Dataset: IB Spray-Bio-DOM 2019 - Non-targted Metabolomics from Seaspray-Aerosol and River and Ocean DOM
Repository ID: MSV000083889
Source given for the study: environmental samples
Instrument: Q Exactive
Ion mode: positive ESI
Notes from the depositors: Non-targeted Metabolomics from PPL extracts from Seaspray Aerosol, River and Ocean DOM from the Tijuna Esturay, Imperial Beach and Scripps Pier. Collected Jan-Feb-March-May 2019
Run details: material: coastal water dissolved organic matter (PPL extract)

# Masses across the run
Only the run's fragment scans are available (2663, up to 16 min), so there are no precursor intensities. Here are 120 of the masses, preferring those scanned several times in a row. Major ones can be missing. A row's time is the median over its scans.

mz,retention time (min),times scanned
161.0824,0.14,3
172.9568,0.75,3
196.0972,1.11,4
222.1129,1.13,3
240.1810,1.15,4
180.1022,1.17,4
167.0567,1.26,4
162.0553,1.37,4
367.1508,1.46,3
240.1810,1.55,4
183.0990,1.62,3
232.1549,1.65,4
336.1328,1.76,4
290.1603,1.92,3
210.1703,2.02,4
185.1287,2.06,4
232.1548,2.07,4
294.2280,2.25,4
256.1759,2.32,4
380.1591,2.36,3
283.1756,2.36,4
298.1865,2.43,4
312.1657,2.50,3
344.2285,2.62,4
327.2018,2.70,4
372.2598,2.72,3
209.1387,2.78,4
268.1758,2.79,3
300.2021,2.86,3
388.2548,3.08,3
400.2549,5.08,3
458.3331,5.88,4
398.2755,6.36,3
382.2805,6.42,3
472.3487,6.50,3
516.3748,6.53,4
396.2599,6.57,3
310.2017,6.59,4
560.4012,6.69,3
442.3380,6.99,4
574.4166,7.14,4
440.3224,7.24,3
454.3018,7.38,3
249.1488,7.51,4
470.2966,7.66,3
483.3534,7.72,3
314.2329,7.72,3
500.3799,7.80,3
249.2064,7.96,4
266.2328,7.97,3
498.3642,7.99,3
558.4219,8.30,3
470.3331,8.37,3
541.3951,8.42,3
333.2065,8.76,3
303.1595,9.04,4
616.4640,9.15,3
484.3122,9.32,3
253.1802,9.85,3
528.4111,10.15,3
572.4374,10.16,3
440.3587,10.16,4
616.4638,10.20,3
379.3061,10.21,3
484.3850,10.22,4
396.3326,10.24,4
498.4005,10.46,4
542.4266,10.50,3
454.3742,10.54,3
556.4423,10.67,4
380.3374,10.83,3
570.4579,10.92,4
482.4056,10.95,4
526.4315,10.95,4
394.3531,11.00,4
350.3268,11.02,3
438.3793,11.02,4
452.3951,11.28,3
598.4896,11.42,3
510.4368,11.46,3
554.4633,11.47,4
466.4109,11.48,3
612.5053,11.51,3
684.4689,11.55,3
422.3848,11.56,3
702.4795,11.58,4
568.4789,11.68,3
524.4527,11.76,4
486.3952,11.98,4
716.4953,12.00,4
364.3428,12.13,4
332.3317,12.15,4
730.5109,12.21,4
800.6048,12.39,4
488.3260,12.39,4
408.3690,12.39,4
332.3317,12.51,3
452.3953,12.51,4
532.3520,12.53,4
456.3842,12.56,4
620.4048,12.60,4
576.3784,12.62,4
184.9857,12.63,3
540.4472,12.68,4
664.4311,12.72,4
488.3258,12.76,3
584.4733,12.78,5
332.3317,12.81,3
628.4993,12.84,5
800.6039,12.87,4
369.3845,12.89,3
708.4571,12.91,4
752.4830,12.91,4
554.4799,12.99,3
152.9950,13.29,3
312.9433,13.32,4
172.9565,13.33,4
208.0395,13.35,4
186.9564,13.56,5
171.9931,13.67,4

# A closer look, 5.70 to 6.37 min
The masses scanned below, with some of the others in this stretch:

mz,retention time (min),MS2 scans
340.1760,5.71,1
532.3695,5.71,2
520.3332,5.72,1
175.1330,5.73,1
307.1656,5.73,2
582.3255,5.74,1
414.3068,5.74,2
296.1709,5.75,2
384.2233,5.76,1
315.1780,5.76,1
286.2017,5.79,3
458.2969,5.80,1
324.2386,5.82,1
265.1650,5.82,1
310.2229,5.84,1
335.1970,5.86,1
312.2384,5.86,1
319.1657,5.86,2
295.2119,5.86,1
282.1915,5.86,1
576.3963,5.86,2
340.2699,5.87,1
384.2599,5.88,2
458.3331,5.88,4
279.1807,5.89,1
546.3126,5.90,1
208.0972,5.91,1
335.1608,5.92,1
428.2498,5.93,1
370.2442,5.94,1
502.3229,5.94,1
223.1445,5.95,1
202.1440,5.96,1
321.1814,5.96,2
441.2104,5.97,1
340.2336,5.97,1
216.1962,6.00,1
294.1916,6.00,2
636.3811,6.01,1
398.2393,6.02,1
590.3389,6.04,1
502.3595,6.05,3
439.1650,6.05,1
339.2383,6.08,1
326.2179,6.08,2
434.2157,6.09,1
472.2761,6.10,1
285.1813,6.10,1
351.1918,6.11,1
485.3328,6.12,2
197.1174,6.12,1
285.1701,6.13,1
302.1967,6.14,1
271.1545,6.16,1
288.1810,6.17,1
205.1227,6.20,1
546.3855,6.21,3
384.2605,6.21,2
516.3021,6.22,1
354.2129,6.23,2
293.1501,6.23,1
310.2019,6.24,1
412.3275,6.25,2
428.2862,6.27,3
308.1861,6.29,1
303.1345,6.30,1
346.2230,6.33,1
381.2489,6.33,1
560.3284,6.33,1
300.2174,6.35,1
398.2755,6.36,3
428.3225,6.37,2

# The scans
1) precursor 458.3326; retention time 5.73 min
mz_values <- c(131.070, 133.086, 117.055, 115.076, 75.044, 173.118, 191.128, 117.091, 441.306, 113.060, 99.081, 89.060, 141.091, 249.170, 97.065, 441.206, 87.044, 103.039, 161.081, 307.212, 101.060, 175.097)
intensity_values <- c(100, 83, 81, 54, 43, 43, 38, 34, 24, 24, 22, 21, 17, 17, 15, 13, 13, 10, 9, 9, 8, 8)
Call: Likely formula C21H44O9 ([M+NH4]+, ion C21H48NO9+). (p = 0.97).
Fragment ions: 75.044 = C3H7O2+; 87.044 = C4H7O2+; 89.060 = C4H9O2+; 97.065 = C6H9O+; 99.081 = C6H11O+; 101.060 = C5H9O2+; 103.039 = C4H7O3+; 113.060 = C6H9O2+; 115.076 = C6H11O2+; 117.055 = C5H9O3+; 117.091 = C6H13O2+; 131.070 = C6H11O3+; 141.091 = C8H13O2+; 161.081 = C7H13O4+; 173.118 = C9H17O3+; 175.097 = C8H15O4+; 191.128 = C9H19O4+; 249.170 = C12H25O5+; 441.306 = C21H45O9+ (loss of NH3)

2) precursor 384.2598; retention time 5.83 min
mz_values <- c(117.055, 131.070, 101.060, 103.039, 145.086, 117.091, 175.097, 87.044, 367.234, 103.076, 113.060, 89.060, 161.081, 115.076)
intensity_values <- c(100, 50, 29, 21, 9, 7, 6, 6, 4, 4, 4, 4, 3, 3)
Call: Likely formula C17H34O8 ([M+NH4]+, ion C17H38NO8+). (p = 0.98). Class: Carboxylic acids and derivatives.
Fragment ions: 87.044 = C4H7O2+; 101.060 = C5H9O2+; 103.039 = C4H7O3+; 117.055 = C5H9O3+; 117.091 = C6H13O2+; 131.070 = C6H11O3+; 145.086 = C7H13O3+; 175.097 = C8H15O4+; 367.234 = C17H35O8+ (loss of NH3)

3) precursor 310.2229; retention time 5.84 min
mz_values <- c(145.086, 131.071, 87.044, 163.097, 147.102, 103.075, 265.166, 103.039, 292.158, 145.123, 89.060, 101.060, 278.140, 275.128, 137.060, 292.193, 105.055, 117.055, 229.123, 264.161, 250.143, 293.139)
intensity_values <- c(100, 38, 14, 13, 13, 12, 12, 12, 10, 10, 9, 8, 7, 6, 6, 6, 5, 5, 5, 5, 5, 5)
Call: Likely formula C14H28O6 ([M+NH4]+, ion C14H32NO6+). (p = 0.93).
Fragment ions: 87.044 = C4H7O2+; 89.060 = C4H9O2+; 101.060 = C5H9O2+; 103.039 = C4H7O3+; 103.075 = C5H11O2+; 105.055 = C4H9O3+; 117.055 = C5H9O3+; 131.071 = C6H11O3+; 137.060 = C8H9O2+; 145.086 = C7H13O3+; 145.123 = C8H17O2+; 147.102 = C7H15O3+; 163.097 = C7H15O4+; 265.166 = C12H25O6+ (loss of C2H7N)

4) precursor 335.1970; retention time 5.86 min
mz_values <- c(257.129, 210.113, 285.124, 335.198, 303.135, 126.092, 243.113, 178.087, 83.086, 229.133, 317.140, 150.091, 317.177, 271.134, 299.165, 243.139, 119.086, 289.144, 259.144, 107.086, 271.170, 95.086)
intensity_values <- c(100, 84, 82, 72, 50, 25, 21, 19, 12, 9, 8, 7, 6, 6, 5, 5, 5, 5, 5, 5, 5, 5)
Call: Composition C18H27N2O4+; not identified further. (p = 0.91).
Fragment ions: 83.086 = C6H11+; 95.086 = C7H11+; 107.086 = C8H11+; 119.086 = C9H11+; 126.092 = C7H12NO+; 150.091 = C9H12NO+; 178.087 = C10H12NO2+; 210.113 = C11H16NO3+; 229.133 = C14H17N2O+; 243.139 = C16H19O2+ (loss of C2H8N2O2); 257.129 = C15H17N2O2+; 259.144 = C15H19N2O2+ (loss of C3H8O2); 271.134 = C17H19O3+; 289.144 = C17H21O4+ (loss of CH6N2); 335.198 = precursor

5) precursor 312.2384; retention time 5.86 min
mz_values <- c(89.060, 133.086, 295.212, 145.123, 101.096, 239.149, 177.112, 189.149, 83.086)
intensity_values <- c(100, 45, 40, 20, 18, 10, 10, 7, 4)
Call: [M+NH4]+ of C14H30O6, probably 2-[2-[2-[2-(2-butoxyethoxy)ethoxy]ethoxy]ethoxy]ethanol, CCCCOCCOCCOCCOCCOCCO. (p = 0.73). Class: Organooxygen compounds.
Fragment ions: 83.086 = C6H11+; 89.060 = C4H9O2+ (piece *CCOCCO); 101.096 = C6H13O+ (piece *CCOCCCC); 145.123 = C8H17O2+ (piece *CCOCCOCCCC); 239.149 = C10H23O6+ (piece *OCCOCCOCCOCCOCCO); 295.212 = C14H31O6+ (loss of NH3)
Possible structures for C14H30O6 [M+NH4]+ (probability): 2-[2-[2-[2-(2-butoxyethoxy)ethoxy]ethoxy]ethoxy]ethanol, CCCCOCCOCCOCCOCCOCCO (73%); other (27%)

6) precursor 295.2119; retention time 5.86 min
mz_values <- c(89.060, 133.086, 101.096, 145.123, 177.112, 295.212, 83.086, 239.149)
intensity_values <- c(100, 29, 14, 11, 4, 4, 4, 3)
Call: Comes out with scan 5, and the two masses fit one molecule, C14H30O6, as [M+NH4]+ there and [M+H]+ here. The ion is then C14H31O6+.
Fragment ions: 83.086 = C6H11+; 89.060 = C4H9O2+; 101.096 = C6H13O+; 145.123 = C8H17O2+; 177.112 = C8H17O4+; 295.212 = precursor

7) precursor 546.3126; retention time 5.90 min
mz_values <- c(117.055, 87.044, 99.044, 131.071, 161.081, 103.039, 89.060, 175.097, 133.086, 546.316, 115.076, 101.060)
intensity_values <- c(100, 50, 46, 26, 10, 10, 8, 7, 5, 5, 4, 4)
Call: Likely formula C23H44O13 ([M+NH4]+, ion C23H48NO13+). (p = 0.99). Class: Carboxylic acids and derivatives.
Fragment ions: 87.044 = C4H7O2+; 89.060 = C4H9O2+; 99.044 = C5H7O2+; 103.039 = C4H7O3+; 117.055 = C5H9O3+; 131.071 = C6H11O3+; 161.081 = C7H13O4+; 175.097 = C8H15O4+; 546.316 = precursor
Possible structures for C23H44O13 [M+NH4]+ (probability): COC(=O)CCOCCOCCOCCOCCOCCOCCOCCOCCOCCC(=O)O (18%); COC(=O)CCOCCOCCOCCOCCOCCOCCOCCOCCOCC(=O)OC (6%); other (76%)

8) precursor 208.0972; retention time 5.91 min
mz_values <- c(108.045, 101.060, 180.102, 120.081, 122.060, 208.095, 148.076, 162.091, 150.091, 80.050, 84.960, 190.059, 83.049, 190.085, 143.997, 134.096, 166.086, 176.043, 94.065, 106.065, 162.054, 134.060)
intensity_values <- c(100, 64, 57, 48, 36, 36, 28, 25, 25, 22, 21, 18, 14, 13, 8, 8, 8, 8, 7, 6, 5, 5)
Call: Composition C11H14NO3+; not identified further. (p = 0.99).
Fragment ions: 80.050 = C5H6N+; 83.049 = C5H7O+; 94.065 = C6H8N+; 101.060 = C5H9O2+; 106.065 = C7H8N+; 108.045 = C6H6NO+; 120.081 = C8H10N+ (loss of C3H4O3); 122.060 = C7H8NO+ (loss of C4H6O2); 134.060 = C8H8NO+ (loss of C3H6O2); 134.096 = C9H12N+ (loss of C2H2O3); 148.076 = C9H10NO+ (loss of C2H4O2); 150.091 = C9H12NO+ (loss of C2H2O2); 162.054 = C9H8NO2+ (loss of C2H6O); 162.091 = C10H12NO+ (loss of CH2O2); 166.086 = C9H12NO2+ (loss of C2H2O); 180.102 = C10H14NO2+ (loss of CO); 208.095 = precursor
Possible structures (probability): 5-[2-formyl-5-(hydroxymethyl)pyrrol-1-yl]pentanoic acid, O=Cc1ccc(CO)n1CCCCC(=O)O as [M+H-H2O]+ (in silico) (6%); CC(C)C1C(=O)OCc2ccc(C=O)n21 as [M+H]+ (6%); CC(CC(=O)O)Cn1c(C=O)ccc1CO as [M+H-H2O]+ (in silico) (3%); other (85%)

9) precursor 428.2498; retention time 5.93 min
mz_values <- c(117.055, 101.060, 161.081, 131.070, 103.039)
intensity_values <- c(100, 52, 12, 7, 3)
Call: Likely formula C18H34O10 ([M+NH4]+, ion C18H38NO10+). (p = 0.94).
Fragment ions: 101.060 = C5H9O2+; 117.055 = C5H9O3+; 131.070 = C6H11O3+; 161.081 = C7H13O4+
Possible structures for C18H34O10 [M+NH4]+ (probability): COC(=O)COCCOCCOCCOCCOCCOCCOCC(C)=O (in silico) (7%); CCOC(=O)CCOCCOCCOCCOCCOCCOCC(=O)OC (6%); other (87%)

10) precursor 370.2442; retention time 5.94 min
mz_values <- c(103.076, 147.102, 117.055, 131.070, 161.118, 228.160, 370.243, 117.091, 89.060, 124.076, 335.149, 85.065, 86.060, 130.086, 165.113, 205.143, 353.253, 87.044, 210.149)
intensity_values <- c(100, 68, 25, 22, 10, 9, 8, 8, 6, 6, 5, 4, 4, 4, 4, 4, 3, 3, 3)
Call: Likely formula C16H32O8 ([M+NH4]+, ion C16H36NO8+). (p = 0.82).
Fragment ions: 85.065 = C5H9O+; 89.060 = C4H9O2+; 103.076 = C5H11O2+; 117.055 = C5H9O3+; 117.091 = C6H13O2+; 131.070 = C6H11O3+; 147.102 = C7H15O3+; 161.118 = C8H17O3+; 370.243 = precursor

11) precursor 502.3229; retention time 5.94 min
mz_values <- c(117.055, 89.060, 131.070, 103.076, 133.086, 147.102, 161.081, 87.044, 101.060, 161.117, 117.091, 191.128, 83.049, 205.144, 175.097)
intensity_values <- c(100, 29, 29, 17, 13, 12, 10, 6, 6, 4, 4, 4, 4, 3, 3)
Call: Likely formula C22H44O11 ([M+NH4]+, ion C22H48NO11+). (p = 0.99).
Fragment ions: 87.044 = C4H7O2+; 89.060 = C4H9O2+; 101.060 = C5H9O2+; 103.076 = C5H11O2+; 117.055 = C5H9O3+; 131.070 = C6H11O3+; 147.102 = C7H15O3+; 161.081 = C7H13O4+; 161.117 = C8H17O3+
Possible structures for C22H44O11 [M+NH4]+ (probability): COC(=O)COCCOCCOCCOCCOCCOCCOCCOCCOC(C)C (23%); CCOCCOCCOCCOCCOCCOCCOCCOCCOCCC(=O)OC (18%); CCOC(=O)CCOCCOCCOCCOCCOCCOCCOCCOCCOC (9%); other (50%)

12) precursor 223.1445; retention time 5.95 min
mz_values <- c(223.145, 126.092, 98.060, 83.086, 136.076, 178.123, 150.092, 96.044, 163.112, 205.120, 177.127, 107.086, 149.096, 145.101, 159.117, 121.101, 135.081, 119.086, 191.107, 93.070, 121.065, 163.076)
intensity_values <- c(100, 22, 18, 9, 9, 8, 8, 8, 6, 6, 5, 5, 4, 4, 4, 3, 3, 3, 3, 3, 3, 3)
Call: Composition C12H19N2O2+; not identified further. (p = 0.98).
Fragment ions: 83.086 = C6H11+; 93.070 = C7H9+; 96.044 = C5H6NO+; 98.060 = C5H8NO+; 107.086 = C8H11+; 119.086 = C9H11+; 121.065 = C8H9O+; 121.101 = C9H13+; 126.092 = C7H12NO+ (loss of C5H7NO); 135.081 = C9H11O+ (loss of C3H8N2O); 136.076 = C8H10NO+ (loss of C4H9NO); 145.101 = C11H13+ (loss of CH6N2O2); 149.096 = C10H13O+ (loss of C2H6N2O); 150.092 = C9H12NO+ (loss of C3H7NO); 163.076 = C10H11O2+ (loss of C2H8N2); 163.112 = C11H15O+ (loss of CH4N2O); 178.123 = C11H16NO+ (loss of CH3NO); 223.145 = precursor

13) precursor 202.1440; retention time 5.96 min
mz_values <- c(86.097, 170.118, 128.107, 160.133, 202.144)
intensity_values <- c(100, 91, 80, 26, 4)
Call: Likely formula C10H19NO3 ([M+H]+, ion C10H20NO3+). (p = 0.99). Class: Carboxylic acids and derivatives.
Fragment ions: 86.097 = C5H12N+; 128.107 = C7H14NO+ (loss of C3H6O2); 160.133 = C8H18NO2+ (loss of C2H2O); 170.118 = C9H16NO2+ (loss of CH4O); 202.144 = precursor

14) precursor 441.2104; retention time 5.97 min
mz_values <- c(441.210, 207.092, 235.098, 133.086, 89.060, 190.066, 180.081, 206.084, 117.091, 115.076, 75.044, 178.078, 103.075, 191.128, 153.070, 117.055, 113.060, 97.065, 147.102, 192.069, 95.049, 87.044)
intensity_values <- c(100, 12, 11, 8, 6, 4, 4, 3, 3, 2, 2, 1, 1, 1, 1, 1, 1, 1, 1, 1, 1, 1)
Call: Fragments with one fitting formula: 147.102 C7H15O3+, 117.091 C6H13O2+, 117.055 C5H9O3+, 115.076 C6H11O2+, 113.060 C6H9O2+, 103.075 C5H11O2+, 97.065 C6H9O+, 95.049 C6H7O+, 89.060 C4H9O2+, 87.044 C4H7O2+, 75.044 C3H7O2+. Possible markers: 89.060 (polyethylene glycol unit). No formula scored well. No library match.

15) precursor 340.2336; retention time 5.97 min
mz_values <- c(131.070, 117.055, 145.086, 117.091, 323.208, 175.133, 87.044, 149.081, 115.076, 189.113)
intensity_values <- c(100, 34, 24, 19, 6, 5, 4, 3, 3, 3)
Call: Likely formula C15H30O7 ([M+NH4]+, ion C15H34NO7+). (p = 0.98).
Fragment ions: 87.044 = C4H7O2+; 117.055 = C5H9O3+; 117.091 = C6H13O2+; 131.070 = C6H11O3+; 145.086 = C7H13O3+; 175.133 = C9H19O3+; 323.208 = C15H31O7+ (loss of NH3)

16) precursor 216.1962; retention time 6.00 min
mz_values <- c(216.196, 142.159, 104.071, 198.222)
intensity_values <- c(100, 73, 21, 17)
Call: Likely formula C12H25NO2 ([M+H]+, ion C12H26NO2+). (p = 0.97). Class: Carboxylic acids and derivatives.
Fragment ions: 104.071 = C4H10NO2+; 142.159 = C9H20N+ (loss of C3H6O2); 216.196 = precursor

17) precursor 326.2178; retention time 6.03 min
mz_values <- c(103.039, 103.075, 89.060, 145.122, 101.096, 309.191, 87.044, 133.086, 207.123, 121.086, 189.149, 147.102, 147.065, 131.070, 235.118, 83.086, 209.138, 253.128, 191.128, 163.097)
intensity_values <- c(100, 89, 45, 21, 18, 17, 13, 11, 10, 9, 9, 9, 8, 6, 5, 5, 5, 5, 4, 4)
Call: Likely formula C14H28O7 ([M+NH4]+, ion C14H32NO7+). (p = 0.99).
Fragment ions: 83.086 = C6H11+; 87.044 = C4H7O2+; 89.060 = C4H9O2+; 101.096 = C6H13O+; 103.039 = C4H7O3+; 103.075 = C5H11O2+; 121.086 = C5H13O3+; 131.070 = C6H11O3+; 145.122 = C8H17O2+; 147.065 = C6H11O4+; 147.102 = C7H15O3+; 189.149 = C10H21O3+; 191.128 = C9H19O4+; 207.123 = C9H19O5+; 209.138 = C9H21O5+; 253.128 = C10H21O7+ (loss of C4H11N); 309.191 = C14H29O7+ (loss of NH3)
Possible structures for C14H28O7 [M+NH4]+ (probability): 2-[2-[2-[2-(2-butoxyethoxy)ethoxy]ethoxy]ethoxy]acetic acid, CCCCOCCOCCOCCOCCOCC(=O)O (28%); other (72%)

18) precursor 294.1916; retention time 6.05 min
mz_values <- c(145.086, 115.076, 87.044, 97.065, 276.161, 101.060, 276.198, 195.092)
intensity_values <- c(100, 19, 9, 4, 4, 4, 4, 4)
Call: Likely formula C13H24O6 ([M+NH4]+, ion C13H28NO6+). (p = 0.95).
Fragment ions: 87.044 = C4H7O2+; 97.065 = C6H9O+; 115.076 = C6H11O2+; 145.086 = C7H13O3+

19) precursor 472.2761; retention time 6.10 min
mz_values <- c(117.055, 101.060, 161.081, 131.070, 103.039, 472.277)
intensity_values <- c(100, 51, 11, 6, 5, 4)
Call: Likely formula C20H38O11 ([M+NH4]+, ion C20H42NO11+). (p = 0.92).
Fragment ions: 101.060 = C5H9O2+; 103.039 = C4H7O3+; 117.055 = C5H9O3+; 131.070 = C6H11O3+; 161.081 = C7H13O4+; 472.277 = precursor
Possible structures for C20H38O11 [M+NH4]+ (probability): CCOC(=O)CCOCCOCCOCCOCCOCCOCCOCC(=O)OC (12%); COC(=O)COCCOCCOCCOCCOCCOCCOCCOCC(C)=O (in silico) (5%); COC(=O)CCCOCCOCCOCCOCCOCCOCCOCC(=O)OC (in silico) (3%); other (80%)

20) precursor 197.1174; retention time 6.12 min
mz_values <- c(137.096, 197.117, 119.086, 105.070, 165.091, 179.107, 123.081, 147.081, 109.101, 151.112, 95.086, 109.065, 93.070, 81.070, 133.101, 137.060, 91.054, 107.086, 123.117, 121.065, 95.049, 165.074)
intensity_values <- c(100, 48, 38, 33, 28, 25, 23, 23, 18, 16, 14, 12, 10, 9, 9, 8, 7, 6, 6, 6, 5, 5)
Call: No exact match. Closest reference: Methyl jasmonate, CCC=CCC1C(=O)CCC1CC(=O)OC ([M+H]+ 225.1485), shifted by -28.0313 (-C2H4). So [M+H]+ of C11H16O3. The link is tentative.
Fragment ions: 81.070 = C6H9+; 91.054 = C7H7+; 93.070 = C7H9+; 95.049 = C6H7O+; 95.086 = C7H11+; 105.070 = C8H9+ (loss of C3H8O3); 107.086 = C8H11+ (loss of C3H6O3); 109.065 = C7H9O+ (loss of C4H8O2); 109.101 = C8H13+ (loss of C3H4O3); 119.086 = C9H11+ (loss of C2H6O3); 121.065 = C8H9O+ (loss of C3H8O2); 123.081 = C8H11O+ (loss of C3H6O2); 123.117 = C9H15+ (loss of C2H2O3); 137.060 = C8H9O2+ (loss of C3H8O); 137.096 = C9H13O+ (loss of C2H4O2); 147.081 = C10H11O+; 151.112 = C10H15O+ (loss of CH2O2); 165.091 = C10H13O2+ (loss of CH4O); 179.107 = C11H15O2+ (loss of H2O); 197.117 = precursor

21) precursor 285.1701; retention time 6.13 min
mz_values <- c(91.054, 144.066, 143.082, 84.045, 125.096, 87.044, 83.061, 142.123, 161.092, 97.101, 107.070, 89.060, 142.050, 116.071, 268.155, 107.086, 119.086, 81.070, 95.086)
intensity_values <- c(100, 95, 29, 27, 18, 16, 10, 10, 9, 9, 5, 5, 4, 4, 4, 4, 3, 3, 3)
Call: Likely formula C15H24O5 ([M+H]+, ion C15H25O5+). Some main peaks are unassigned, so the spectrum may be mixed.

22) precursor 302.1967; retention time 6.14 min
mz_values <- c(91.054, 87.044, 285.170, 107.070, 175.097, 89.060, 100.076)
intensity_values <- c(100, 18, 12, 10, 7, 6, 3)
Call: Comes out with scan 21, and the two masses fit one molecule, C15H24O5, as [M+H]+ there and [M+NH4]+ here. The ion is then C15H28NO5+.
Fragment ions: 87.044 = C4H7O2+; 89.060 = C4H9O2+; 91.054 = C7H7+; 107.070 = C4H11O3+; 175.097 = C8H15O4+; 285.170 = C15H25O5+ (loss of NH3)

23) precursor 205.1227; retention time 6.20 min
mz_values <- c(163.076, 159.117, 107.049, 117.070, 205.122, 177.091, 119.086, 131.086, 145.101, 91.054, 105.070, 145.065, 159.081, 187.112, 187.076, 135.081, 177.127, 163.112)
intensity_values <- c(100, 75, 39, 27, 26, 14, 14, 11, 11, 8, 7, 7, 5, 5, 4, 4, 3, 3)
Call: Composition C13H17O2+; not identified further. (p = 1.00). Class: Phenylpropanoic acids. May be an in-source fragment.
Fragment ions: 91.054 = C7H7+; 105.070 = C8H9+; 107.049 = C7H7O+ (loss of C6H10O); 117.070 = C9H9+ (loss of C4H8O2); 119.086 = C9H11+ (loss of C4H6O2); 131.086 = C10H11+ (loss of C3H6O2); 145.065 = C10H9O+ (loss of C3H8O); 145.101 = C11H13+ (loss of C2H4O2); 159.081 = C11H11O+ (loss of C2H6O); 159.117 = C12H15+ (loss of CH2O2); 163.076 = C10H11O2+ (loss of C3H6); 177.091 = C11H13O2+ (loss of C2H4); 187.112 = C13H15O+ (loss of H2O); 205.122 = precursor

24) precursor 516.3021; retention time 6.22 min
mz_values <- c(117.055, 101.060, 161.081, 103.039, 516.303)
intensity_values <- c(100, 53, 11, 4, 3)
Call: Likely formula C22H42O12 ([M+NH4]+, ion C22H46NO12+). (p = 0.98). Class: Carboxylic acids and derivatives.
Fragment ions: 101.060 = C5H9O2+; 117.055 = C5H9O3+; 161.081 = C7H13O4+; 516.303 = precursor
Possible structures for C22H42O12 [M+NH4]+ (probability): CCOC(=O)CCOCCOCCOCCOCCOCCOCCOCCOCC(=O)OC (6%); COC(=O)COCCOCCOCCOCCOCCOCCOCCOCCOCC(C)=O (in silico) (5%); COC(=O)CCCOCCOCCOCCOCCOCCOCCOCCOCC(=O)OC (in silico) (3%); other (86%)

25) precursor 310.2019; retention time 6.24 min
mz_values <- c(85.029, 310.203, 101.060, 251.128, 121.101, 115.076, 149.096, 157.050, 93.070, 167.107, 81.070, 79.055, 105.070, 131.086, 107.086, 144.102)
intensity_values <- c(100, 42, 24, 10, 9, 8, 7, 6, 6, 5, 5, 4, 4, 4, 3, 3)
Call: CAR 10:3, C17H27NO4, [M+H]+; acylcarnitine by its class-specific fragments.
Fragment ions: 79.055 = C6H7+; 81.070 = C6H9+; 85.029 = C4H5O2+; 93.070 = C7H9+; 101.060 = C5H9O2+; 105.070 = C8H9+; 115.076 = C6H11O2+; 121.101 = C9H13+; 149.096 = C10H13O+; 157.050 = C7H9O4+; 167.107 = C10H15O2+; 251.128 = C14H19O4+ (loss of C3H9N); 310.203 = precursor

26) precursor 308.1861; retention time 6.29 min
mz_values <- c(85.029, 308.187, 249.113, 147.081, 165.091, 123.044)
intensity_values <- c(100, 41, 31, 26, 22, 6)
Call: Composition C17H26NO4+; not identified further. (p = 1.00).
Fragment ions: 85.029 = C4H5O2+; 123.044 = C7H7O2+; 147.081 = C10H11O+; 165.091 = C10H13O2+; 249.113 = C14H17O4+ (loss of C3H9N); 308.187 = precursor

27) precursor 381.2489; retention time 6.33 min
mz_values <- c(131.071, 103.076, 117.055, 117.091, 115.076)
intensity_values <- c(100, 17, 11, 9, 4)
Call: Best ion formula, uncertain: C18H37O8+. (p = 0.59).
Fragment ions: 103.076 = C5H11O2+; 117.055 = C5H9O3+; 117.091 = C6H13O2+; 131.071 = C6H11O3+

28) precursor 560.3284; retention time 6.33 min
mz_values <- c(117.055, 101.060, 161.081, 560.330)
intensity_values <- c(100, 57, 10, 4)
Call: Likely formula C24H46O13 ([M+NH4]+, ion C24H50NO13+). (p = 0.99). Class: Carboxylic acids and derivatives.
Fragment ions: 101.060 = C5H9O2+; 117.055 = C5H9O3+; 161.081 = C7H13O4+; 560.330 = precursor
Possible structures for C24H46O13 [M+NH4]+ (probability): CCOC(=O)CCOCCOCCOCCOCCOCCOCCOCCOCCOCC(=O)OC (9%); COC(=O)CCCOCCOCCOCCOCCOCCOCCOCCOCCOCC(=O)OC (in silico) (4%); COC(=O)COCCOCCOCCOCCOCCOCCOCCOCCOCCOCC(C)=O (in silico) (3%); other (84%)

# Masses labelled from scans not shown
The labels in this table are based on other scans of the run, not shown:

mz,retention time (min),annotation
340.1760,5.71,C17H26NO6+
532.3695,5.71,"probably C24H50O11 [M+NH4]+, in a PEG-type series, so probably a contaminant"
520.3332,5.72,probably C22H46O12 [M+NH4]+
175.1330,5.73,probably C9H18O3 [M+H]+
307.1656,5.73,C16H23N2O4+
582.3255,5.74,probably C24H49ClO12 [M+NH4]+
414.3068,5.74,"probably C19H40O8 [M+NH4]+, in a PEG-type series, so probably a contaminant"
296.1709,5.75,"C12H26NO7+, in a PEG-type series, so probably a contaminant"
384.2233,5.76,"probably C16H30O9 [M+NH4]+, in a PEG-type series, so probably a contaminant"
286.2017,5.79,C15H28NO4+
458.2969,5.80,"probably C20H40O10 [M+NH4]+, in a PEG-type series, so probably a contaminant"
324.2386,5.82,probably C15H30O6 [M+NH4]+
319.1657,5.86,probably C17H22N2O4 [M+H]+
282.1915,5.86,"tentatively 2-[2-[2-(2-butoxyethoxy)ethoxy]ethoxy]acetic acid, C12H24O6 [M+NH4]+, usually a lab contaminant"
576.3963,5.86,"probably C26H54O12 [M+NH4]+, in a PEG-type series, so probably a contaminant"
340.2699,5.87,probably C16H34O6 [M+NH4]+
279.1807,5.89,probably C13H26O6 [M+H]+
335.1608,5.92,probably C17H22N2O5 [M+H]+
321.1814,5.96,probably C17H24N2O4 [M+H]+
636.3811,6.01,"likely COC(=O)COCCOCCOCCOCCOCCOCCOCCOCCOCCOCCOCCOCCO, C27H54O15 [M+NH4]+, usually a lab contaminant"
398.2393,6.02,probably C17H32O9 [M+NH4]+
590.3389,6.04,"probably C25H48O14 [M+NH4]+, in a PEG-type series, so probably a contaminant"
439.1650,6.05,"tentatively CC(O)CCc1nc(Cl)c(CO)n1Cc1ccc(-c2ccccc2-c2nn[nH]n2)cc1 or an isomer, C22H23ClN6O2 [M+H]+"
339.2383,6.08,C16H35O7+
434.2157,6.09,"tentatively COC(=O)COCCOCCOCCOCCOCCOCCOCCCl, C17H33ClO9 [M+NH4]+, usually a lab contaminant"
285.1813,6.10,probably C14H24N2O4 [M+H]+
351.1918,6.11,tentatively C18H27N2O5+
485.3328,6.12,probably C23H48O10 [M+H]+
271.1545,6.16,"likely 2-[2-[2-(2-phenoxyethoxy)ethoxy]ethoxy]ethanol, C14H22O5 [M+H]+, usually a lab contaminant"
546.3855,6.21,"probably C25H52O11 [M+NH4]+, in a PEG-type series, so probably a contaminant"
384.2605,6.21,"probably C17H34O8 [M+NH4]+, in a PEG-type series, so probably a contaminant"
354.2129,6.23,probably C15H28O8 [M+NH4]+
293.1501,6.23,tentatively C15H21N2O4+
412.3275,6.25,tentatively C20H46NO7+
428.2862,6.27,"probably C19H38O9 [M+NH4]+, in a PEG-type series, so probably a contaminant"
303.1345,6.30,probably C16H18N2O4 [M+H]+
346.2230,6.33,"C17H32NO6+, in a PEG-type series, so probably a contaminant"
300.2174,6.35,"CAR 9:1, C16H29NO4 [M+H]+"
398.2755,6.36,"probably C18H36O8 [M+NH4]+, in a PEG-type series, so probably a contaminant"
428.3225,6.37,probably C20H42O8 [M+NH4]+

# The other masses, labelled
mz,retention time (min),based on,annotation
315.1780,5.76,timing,"probably [M+Na]+ of the molecule that gives 310.2229 (C14H28O6), in a PEG-type series, so probably a contaminant"
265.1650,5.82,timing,"probably [M+H]+ of the molecule that gives 282.1915 (C12H24O6), usually a lab contaminant"
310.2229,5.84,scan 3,"probably C14H28O6 [M+NH4]+, in a PEG-type series, so probably a contaminant"
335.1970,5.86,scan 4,C18H27N2O4+
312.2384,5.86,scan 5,"likely 2-[2-[2-[2-(2-butoxyethoxy)ethoxy]ethoxy]ethoxy]ethanol, C14H30O6 [M+NH4]+, usually a lab contaminant"
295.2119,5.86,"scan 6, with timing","probably [M+H]+ of the molecule that gives 312.2384 (C14H30O6), usually a lab contaminant"
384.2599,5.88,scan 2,"probably C17H34O8 [M+NH4]+, in a PEG-type series, so probably a contaminant"
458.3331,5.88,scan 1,"probably C21H44O9 [M+NH4]+, in a PEG-type series, so probably a contaminant"
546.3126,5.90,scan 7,"probably C23H44O13 [M+NH4]+, in a PEG-type series, so probably a contaminant"
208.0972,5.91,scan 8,C11H14NO3+
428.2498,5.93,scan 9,"probably C18H34O10 [M+NH4]+, in a PEG-type series, so probably a contaminant"
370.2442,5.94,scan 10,"probably C16H32O8 [M+NH4]+, in a PEG-type series, so probably a contaminant"
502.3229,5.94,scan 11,"probably C22H44O11 [M+NH4]+, in a PEG-type series, so probably a contaminant"
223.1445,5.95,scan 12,C12H19N2O2+
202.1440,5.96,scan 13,probably C10H19NO3 [M+H]+
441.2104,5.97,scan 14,not assigned
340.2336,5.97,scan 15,"probably C15H30O7 [M+NH4]+, in a PEG-type series, so probably a contaminant"
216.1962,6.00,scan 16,probably C12H25NO2 [M+H]+
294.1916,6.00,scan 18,probably C13H24O6 [M+NH4]+
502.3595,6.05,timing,probably [M+NH4]+ of the molecule that gives 485.3328 (C23H48O10)
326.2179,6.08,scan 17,"probably C14H28O7 [M+NH4]+, in a PEG-type series, so probably a contaminant"
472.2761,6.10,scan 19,"probably C20H38O11 [M+NH4]+, in a PEG-type series, so probably a contaminant"
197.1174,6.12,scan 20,probably C11H16O3 [M+H]+
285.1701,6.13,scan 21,probably C15H24O5 [M+H]+ (the spectrum may be mixed)
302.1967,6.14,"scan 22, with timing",probably [M+NH4]+ of the molecule that gives 285.1701 (C15H24O5)
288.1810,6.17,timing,"probably [M+NH4]+ of the molecule that gives 271.1545 (C14H22O5), usually a lab contaminant"
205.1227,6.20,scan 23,C13H17O2+
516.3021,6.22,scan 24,"probably C22H42O12 [M+NH4]+, in a PEG-type series, so probably a contaminant"
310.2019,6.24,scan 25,"CAR 10:3, C17H27NO4 [M+H]+"
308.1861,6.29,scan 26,C17H26NO4+
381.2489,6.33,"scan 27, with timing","probably [M+H]+ of the molecule that gives 398.2755 (C18H36O8), in a PEG-type series, so probably a contaminant"
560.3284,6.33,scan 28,"probably C24H46O13 [M+NH4]+, in a PEG-type series, so probably a contaminant"

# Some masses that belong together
- At 5.84 min, 2 masses probably come from one molecule, C14H28O6, in a PEG-type series, so probably a contaminant: 310.2229 [M+NH4]+ and 315.1780 [M+Na]+.
- At 5.86 min, 2 masses probably come from one molecule, likely 2-[2-[2-[2-(2-butoxyethoxy)ethoxy]ethoxy]ethoxy]ethanol (C14H30O6), usually a lab contaminant: 312.2384 [M+NH4]+ and 295.2119 [M+H]+.
- At 5.86 min, 2 masses probably come from one molecule, tentatively 2-[2-[2-(2-butoxyethoxy)ethoxy]ethoxy]acetic acid (C12H24O6), usually a lab contaminant: 282.1915 [M+NH4]+ and 265.1650 [M+H]+.
- At 6.12 min, 2 masses probably come from one molecule, C23H48O10: 485.3328 [M+H]+ and 502.3595 [M+NH4]+.
- At 6.13 min, 2 masses probably come from one molecule, C15H24O5: 285.1701 [M+H]+ and 302.1967 [M+NH4]+.
- At 6.16 min, 2 masses probably come from one molecule, likely 2-[2-[2-(2-phenoxyethoxy)ethoxy]ethoxy]ethanol (C14H22O5), usually a lab contaminant: 271.1545 [M+H]+ and 288.1810 [M+NH4]+.
- At 6.36 min, 2 masses probably come from one molecule, C18H36O8, in a PEG-type series, so probably a contaminant: 398.2755 [M+NH4]+ and 381.2489 [M+H]+.